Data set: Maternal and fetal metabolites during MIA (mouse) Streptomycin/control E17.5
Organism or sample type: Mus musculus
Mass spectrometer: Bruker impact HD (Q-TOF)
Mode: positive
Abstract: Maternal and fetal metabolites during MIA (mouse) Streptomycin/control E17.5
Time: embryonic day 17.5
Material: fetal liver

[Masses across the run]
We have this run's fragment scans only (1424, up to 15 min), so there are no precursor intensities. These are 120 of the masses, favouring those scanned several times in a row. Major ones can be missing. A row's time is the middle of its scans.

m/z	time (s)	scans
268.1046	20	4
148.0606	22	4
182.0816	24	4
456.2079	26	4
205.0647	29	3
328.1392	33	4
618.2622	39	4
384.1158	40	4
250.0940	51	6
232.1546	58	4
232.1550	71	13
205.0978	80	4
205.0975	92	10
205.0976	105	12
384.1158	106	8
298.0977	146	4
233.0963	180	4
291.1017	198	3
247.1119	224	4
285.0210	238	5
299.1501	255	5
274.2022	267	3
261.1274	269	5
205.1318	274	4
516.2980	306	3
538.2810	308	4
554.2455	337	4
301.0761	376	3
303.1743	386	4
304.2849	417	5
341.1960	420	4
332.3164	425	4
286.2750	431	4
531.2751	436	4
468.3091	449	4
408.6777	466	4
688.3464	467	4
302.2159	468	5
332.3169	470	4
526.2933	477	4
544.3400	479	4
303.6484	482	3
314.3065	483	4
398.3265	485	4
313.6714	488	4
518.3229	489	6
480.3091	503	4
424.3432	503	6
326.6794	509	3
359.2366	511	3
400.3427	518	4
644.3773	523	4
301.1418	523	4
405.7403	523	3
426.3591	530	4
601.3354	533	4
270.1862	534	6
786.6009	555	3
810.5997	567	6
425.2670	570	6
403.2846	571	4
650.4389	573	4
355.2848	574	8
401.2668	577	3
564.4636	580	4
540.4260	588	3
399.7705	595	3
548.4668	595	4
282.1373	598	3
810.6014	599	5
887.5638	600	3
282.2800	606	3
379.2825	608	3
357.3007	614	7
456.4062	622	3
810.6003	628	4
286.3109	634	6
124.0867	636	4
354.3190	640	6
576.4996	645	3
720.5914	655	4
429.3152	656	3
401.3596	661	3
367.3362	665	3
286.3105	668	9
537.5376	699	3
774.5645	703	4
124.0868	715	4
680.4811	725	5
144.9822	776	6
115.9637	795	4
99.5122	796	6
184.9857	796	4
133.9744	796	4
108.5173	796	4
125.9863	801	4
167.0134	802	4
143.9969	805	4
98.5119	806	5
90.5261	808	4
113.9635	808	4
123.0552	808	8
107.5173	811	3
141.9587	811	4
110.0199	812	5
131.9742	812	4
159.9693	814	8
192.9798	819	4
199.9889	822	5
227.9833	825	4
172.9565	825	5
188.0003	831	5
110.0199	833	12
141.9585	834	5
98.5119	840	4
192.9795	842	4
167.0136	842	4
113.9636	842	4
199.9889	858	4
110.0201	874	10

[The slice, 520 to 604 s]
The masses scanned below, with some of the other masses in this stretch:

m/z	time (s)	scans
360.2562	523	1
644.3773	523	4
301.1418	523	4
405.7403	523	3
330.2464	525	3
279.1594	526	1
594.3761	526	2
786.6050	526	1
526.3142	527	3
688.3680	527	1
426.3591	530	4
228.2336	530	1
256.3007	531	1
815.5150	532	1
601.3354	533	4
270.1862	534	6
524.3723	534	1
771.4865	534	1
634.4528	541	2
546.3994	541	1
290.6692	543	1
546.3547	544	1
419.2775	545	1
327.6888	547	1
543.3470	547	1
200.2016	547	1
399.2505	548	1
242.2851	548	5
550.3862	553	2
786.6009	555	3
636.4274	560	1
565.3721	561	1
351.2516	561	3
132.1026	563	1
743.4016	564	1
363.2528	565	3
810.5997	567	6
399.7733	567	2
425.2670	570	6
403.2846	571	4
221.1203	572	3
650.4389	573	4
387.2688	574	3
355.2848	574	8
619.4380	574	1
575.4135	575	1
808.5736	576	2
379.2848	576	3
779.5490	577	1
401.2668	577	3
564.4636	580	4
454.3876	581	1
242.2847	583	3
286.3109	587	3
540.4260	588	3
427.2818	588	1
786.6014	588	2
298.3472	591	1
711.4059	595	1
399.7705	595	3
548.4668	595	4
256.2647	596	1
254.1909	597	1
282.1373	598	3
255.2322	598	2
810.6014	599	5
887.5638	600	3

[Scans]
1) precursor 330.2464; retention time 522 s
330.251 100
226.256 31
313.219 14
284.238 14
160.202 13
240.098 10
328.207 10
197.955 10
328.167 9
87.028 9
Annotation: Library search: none. Formula: undetermined. Mass differences fit NH3 to 313.219.

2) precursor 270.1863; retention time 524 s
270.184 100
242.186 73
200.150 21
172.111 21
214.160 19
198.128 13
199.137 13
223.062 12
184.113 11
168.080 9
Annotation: The ion is C18H24NO+. This scan alone may not settle the call.

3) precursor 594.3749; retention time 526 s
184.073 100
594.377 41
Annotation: Likely the lipid PC 21:1;O (C29H56NO9P, [M+H]+).
Peak formulas, by exact mass:
- 594.377: precursor
- 184.073: C5H15NO4P+

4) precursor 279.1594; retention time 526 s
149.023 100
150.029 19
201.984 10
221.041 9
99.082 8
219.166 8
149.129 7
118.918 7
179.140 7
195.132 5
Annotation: Likely formula C16H22O4 ([M+H]+, ion C16H23O4+). Class: Benzene and substituted derivatives.
Peak formulas, by exact mass:
- 149.023: C8H5O3+ (loss of C8H18O)
Chance of each structure for C16H22O4 [M+H]+:
- Dibutyl phthalate, CCCCOC(=O)c1ccccc1C(=O)OCCCC 0.13
- Diisobutyl phthalate, CC(C)COC(=O)c1ccccc1C(=O)OCC(C)C 0.06
- Octyl hydrogen phthalate, CCCCCCCCOC(=O)c1ccccc1C(=O)O 0.03
- something else 0.78

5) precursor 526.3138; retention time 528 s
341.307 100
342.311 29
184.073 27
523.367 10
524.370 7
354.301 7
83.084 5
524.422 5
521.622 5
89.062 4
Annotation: Likely the lipid LPS 18:0 (C24H48NO9P, [M+H]+).
Peak formulas, by exact mass:
- 354.301: C21H40NO3+ (loss of C3H9O6P)
- 341.307: C21H41O3+ (loss of C3H8NO6P)
- 184.073: C5H15NO4P+

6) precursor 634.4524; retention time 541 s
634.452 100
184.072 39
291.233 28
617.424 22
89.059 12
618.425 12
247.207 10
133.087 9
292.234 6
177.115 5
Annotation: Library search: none. Formula: undetermined. Mass differences fit NH3 to 617.424. Small ions: 89.059 C4H9O2+.

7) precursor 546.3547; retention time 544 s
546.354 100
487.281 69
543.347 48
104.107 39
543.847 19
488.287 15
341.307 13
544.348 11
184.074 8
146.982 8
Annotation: Likely the lipid LPC 18:0 (C26H54NO7P, [M+Na]+).
Peak formulas, by exact mass:
- 546.354: precursor
- 487.281: C23H45NaO7P+ (loss of C3H9N)
- 146.982: C2H5NaO4P+
- 104.107: C5H14NO+

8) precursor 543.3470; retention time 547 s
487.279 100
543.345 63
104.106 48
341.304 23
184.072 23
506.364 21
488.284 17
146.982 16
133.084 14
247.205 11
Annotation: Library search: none. Formula: undetermined. Small ions: 104.106 C5H14NO+.

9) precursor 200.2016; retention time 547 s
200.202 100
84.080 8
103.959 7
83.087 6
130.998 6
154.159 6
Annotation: Likely formula C12H25NO ([M+H]+, ion C12H26NO+).
Peak formulas, by exact mass:
- 200.202: precursor
- 154.159: C10H20N+ (loss of C2H6O)
- 84.080: C5H10N+ (loss of C7H16O)
- 83.087: C6H11+ (loss of C6H15NO)
Chance of each structure for C12H25NO [M+H]+:
- 2-(2-ethoxy-3-methylbutyl)piperidine, CCOC(CC1CCCCN1)C(C)C 0.12
- something else 0.88

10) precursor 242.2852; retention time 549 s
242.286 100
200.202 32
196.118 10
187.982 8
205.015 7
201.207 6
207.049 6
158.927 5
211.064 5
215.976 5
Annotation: Best ion formula, uncertain: C16H36N+. This scan alone may not settle the call.

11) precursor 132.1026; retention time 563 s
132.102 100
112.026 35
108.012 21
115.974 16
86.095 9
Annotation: Best ion formula, uncertain: C6H14NO2+.

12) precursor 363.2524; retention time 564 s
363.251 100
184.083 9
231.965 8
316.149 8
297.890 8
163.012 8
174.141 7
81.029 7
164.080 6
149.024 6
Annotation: Best ion formula, uncertain: C22H35O4+. This scan alone may not settle the call.

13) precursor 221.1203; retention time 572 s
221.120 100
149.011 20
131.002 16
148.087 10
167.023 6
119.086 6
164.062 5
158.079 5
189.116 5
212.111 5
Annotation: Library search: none. Formula: undetermined.

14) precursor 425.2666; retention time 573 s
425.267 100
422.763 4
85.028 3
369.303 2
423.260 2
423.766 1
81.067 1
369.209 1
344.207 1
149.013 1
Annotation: Best ion formula, uncertain: C20H42O7P+. This scan alone may not settle the call.

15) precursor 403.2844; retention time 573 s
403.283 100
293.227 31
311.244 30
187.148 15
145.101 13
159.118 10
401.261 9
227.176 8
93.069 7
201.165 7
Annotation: Best ion formula, uncertain: C25H39O4+.

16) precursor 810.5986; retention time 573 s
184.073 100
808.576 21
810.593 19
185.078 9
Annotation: Lipid: PC 38:4 (C46H84NO8P, [M+H]+).
Peak formulas, by exact mass:
- 810.593: precursor
- 184.073: C5H15NO4P+

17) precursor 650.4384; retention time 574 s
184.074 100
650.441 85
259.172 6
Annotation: The ion is C33H65NO9P+. Class: Glycerophospholipids.

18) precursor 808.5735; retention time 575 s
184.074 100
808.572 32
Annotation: Likely formula C42H82NO11P ([M+H]+, ion C42H83NO11P+). Class: Glycerophospholipids.
Peak formulas, by exact mass:
- 808.572: precursor
- 184.074: C5H15NO4P+

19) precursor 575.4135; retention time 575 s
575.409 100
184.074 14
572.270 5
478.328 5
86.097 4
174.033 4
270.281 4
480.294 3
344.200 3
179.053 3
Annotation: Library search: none. Formula: undetermined. Small ions: 86.097 C5H12N+.

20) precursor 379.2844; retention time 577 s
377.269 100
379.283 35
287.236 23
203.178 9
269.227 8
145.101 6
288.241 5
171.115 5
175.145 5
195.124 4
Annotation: The ion is C23H39O4+.

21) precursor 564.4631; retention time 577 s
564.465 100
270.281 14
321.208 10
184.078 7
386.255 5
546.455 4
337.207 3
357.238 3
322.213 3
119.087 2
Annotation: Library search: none. Formula: undetermined. Mass differences fit H2O to 546.455.

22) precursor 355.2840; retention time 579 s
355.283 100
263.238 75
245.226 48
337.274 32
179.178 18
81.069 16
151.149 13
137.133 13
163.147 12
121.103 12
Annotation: [M+H]+ of C21H38O4. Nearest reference: MG 18:2; the fit is partial. The chain is known only by its carbons and double bonds. Compound class: monoacylglycerol.
Peak formulas, by exact mass:
- 355.283: precursor
- 337.274: C21H37O3+ (loss of H2O)
- 263.238: C18H31O+ (loss of C3H8O3)
- 245.226: C18H29+
- 179.178: C13H23+ (loss of C8H16O4)
- 163.147: C12H19+ (loss of C9H20O4)
- 137.133: C10H17+
- 81.069: C6H9+

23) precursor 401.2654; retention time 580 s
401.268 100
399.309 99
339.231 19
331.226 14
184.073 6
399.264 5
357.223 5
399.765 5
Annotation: The ion is C23H38NaO4+. This ion alone may not settle the call.

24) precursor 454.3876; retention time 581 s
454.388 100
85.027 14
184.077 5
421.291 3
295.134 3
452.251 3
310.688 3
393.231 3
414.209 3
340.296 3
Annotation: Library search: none. Formula: undetermined.

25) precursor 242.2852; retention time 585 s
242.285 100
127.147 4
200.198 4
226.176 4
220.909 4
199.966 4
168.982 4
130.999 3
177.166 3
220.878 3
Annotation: Best ion formula, uncertain: C16H36N+. This scan alone may not settle the call.

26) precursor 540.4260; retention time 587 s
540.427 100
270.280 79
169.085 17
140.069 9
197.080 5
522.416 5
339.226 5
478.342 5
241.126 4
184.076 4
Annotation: Best ion formula, uncertain: C31H58NO6+.
Peak formulas, by exact mass:
- 540.427: precursor
- 522.416: C31H56NO5+ (loss of H2O)
- 270.280: C17H36NO+
- 197.080: C10H13O4+
- 184.076: C12H10NO+
- 169.085: C9H13O3+

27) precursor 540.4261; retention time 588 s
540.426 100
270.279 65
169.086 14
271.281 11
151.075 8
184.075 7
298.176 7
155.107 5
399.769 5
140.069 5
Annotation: Best ion formula, uncertain: C31H58NO6+.
Peak formulas, by exact mass:
- 540.426: precursor
- 270.279: C17H36NO+
- 169.086: C9H13O3+
- 155.107: C9H15O2+
- 151.075: C9H11O2+

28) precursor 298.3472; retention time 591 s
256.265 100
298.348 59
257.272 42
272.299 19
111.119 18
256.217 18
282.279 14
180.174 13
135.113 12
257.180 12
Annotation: Best ion formula, uncertain: C20H44N+. This scan alone may not settle the call. Much of the strong signal is not assigned to this ion.

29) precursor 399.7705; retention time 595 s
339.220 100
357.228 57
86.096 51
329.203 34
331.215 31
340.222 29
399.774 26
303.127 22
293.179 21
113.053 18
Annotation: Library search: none. Formula: undetermined. Small ions: 86.096 C5H12N+.

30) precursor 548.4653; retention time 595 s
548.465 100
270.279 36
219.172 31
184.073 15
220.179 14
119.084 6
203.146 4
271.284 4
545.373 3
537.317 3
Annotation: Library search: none. Formula: undetermined.

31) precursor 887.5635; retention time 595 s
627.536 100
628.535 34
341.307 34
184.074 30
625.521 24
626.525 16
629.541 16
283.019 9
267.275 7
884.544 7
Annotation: Likely formula C47H83O13P ([M+H]+, ion C47H84O13P+).
Peak formulas, by exact mass:
- 627.536: C41H71O4+
- 341.307: C21H41O3+
- 283.019: C8H12O9P+

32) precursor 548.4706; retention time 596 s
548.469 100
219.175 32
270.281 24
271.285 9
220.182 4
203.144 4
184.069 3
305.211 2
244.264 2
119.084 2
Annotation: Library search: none. Candidate ion formulas, none certain: C34H62NO4+, score 0.37.

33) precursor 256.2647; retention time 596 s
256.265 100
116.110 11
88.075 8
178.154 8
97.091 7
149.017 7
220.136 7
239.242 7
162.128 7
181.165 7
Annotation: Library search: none. Formula: undetermined. Small ions: 88.075 C4H10NO+.

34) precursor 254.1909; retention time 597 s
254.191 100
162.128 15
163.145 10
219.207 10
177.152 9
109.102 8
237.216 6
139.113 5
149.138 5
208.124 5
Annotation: Best ion formula, uncertain: C18H24N+.

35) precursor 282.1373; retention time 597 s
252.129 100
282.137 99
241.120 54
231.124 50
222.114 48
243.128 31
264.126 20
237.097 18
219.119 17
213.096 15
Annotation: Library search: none. Formula: undetermined. Mass differences fit H2O to 264.126, C2H4O2 to 222.114.

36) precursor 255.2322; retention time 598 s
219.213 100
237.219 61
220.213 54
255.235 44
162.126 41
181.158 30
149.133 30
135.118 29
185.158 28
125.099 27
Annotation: The ion is C16H31O2+.

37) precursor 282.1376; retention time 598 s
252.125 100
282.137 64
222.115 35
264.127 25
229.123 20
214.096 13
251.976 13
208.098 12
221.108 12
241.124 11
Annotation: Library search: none. Candidate ion formulas, none certain: C11H24NO5S+, score 0.13. Mass differences fit H2O to 264.127, C2H4O2 to 222.115.

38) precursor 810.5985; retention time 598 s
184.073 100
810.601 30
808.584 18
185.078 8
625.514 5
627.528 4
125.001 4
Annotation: Likely formula C46H84NO8P ([M+H]+, ion C46H85NO8P+). Class: Glycerophospholipids.
Peak formulas, by exact mass:
- 810.601: precursor
- 184.073: C5H15NO4P+
- 125.001: C2H6O4P+

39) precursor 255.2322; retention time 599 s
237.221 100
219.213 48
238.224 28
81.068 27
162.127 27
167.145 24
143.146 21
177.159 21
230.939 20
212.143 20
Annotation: The ion is C16H31O2+.

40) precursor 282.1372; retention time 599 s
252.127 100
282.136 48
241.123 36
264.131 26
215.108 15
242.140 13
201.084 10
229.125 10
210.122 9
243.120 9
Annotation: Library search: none. Formula: undetermined. Mass differences fit CH2O to 252.127.

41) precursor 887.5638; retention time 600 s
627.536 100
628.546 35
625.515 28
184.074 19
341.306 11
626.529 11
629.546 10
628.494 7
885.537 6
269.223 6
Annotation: Likely the lipid PI 38:4 (C47H83O13P, [M+H]+).
Peak formulas, by exact mass:
- 627.536: C41H71O4+
- 341.306: C21H41O3+

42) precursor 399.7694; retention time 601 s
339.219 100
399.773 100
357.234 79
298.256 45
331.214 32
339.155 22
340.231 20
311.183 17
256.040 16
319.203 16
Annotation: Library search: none. Formula: undetermined.

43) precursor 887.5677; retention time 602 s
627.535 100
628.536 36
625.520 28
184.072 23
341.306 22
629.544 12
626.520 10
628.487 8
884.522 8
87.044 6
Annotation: A weak lead: PI 38:4, C47H83O13P, [M+H]+.
Peak formulas, by exact mass:
- 627.535: C41H71O4+
- 341.306: C21H41O3+
- 87.044: C4H7O2+

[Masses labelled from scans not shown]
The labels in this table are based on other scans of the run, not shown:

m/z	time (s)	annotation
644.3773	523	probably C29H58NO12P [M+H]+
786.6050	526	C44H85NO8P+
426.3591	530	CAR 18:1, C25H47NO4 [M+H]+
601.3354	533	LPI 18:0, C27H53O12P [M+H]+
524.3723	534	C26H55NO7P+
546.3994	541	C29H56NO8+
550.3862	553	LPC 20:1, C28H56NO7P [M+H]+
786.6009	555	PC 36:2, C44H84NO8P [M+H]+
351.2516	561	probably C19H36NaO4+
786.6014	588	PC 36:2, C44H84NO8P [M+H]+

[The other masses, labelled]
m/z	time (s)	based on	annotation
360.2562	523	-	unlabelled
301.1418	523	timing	probably [M+Na]+ of the molecule that gives 279.1594 (C16H22O4)
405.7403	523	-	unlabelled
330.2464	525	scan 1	unlabelled
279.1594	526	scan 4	probably C16H22O4 [M+H]+
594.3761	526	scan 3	likely PC 21:1;O, C29H56NO9P [M+H]+
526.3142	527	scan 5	likely LPS 18:0, C24H48NO9P [M+H]+
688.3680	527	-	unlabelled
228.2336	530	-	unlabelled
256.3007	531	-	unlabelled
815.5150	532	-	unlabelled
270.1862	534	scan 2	probably C18H24NO+
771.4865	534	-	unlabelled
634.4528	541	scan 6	unlabelled
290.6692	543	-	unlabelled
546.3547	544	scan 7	likely LPC 18:0, C26H54NO7P [M+Na]+
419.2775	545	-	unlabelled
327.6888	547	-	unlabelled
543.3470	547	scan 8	unlabelled
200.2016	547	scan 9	probably C12H25NO [M+H]+
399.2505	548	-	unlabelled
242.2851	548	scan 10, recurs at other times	tentatively C16H36N+ (perhaps background, or a peak's tail)
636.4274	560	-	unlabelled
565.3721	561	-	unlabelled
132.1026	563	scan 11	tentatively C6H14NO2+
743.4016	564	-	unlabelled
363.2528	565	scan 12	tentatively C22H35O4+
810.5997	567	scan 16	PC 38:4, C46H84NO8P [M+H]+
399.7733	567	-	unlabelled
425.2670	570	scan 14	tentatively C20H42O7P+
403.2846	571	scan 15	tentatively C25H39O4+
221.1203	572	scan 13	unlabelled
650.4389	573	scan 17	C33H65NO9P+
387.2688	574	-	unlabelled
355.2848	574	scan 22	tentatively MG 18:2 or an isomer, C21H38O4 [M+H]+
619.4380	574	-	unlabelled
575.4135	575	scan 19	unlabelled
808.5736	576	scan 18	probably C42H82NO11P [M+H]+
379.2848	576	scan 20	probably C23H39O4+
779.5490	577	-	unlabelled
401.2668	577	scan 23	probably C23H38NaO4+
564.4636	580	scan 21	unlabelled
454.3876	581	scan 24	unlabelled
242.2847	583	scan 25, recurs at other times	tentatively C16H36N+ (perhaps background, or a peak's tail)
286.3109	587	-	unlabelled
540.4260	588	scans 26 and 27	tentatively C31H58NO6+
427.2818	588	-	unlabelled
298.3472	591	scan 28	tentatively C20H44N+ (the spectrum may be mixed)
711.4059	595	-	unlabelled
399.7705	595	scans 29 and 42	unlabelled
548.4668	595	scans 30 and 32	unlabelled
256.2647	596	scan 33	unlabelled
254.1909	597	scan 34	tentatively C18H24N+
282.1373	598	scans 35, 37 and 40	unlabelled
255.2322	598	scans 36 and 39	probably C16H31O2+
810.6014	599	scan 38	probably C46H84NO8P [M+H]+
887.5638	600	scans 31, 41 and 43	likely PI 38:4, C47H83O13P [M+H]+

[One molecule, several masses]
- At 526 s, 2 masses probably come from one molecule, C16H22O4: 279.1594 [M+H]+ and 301.1418 [M+Na]+.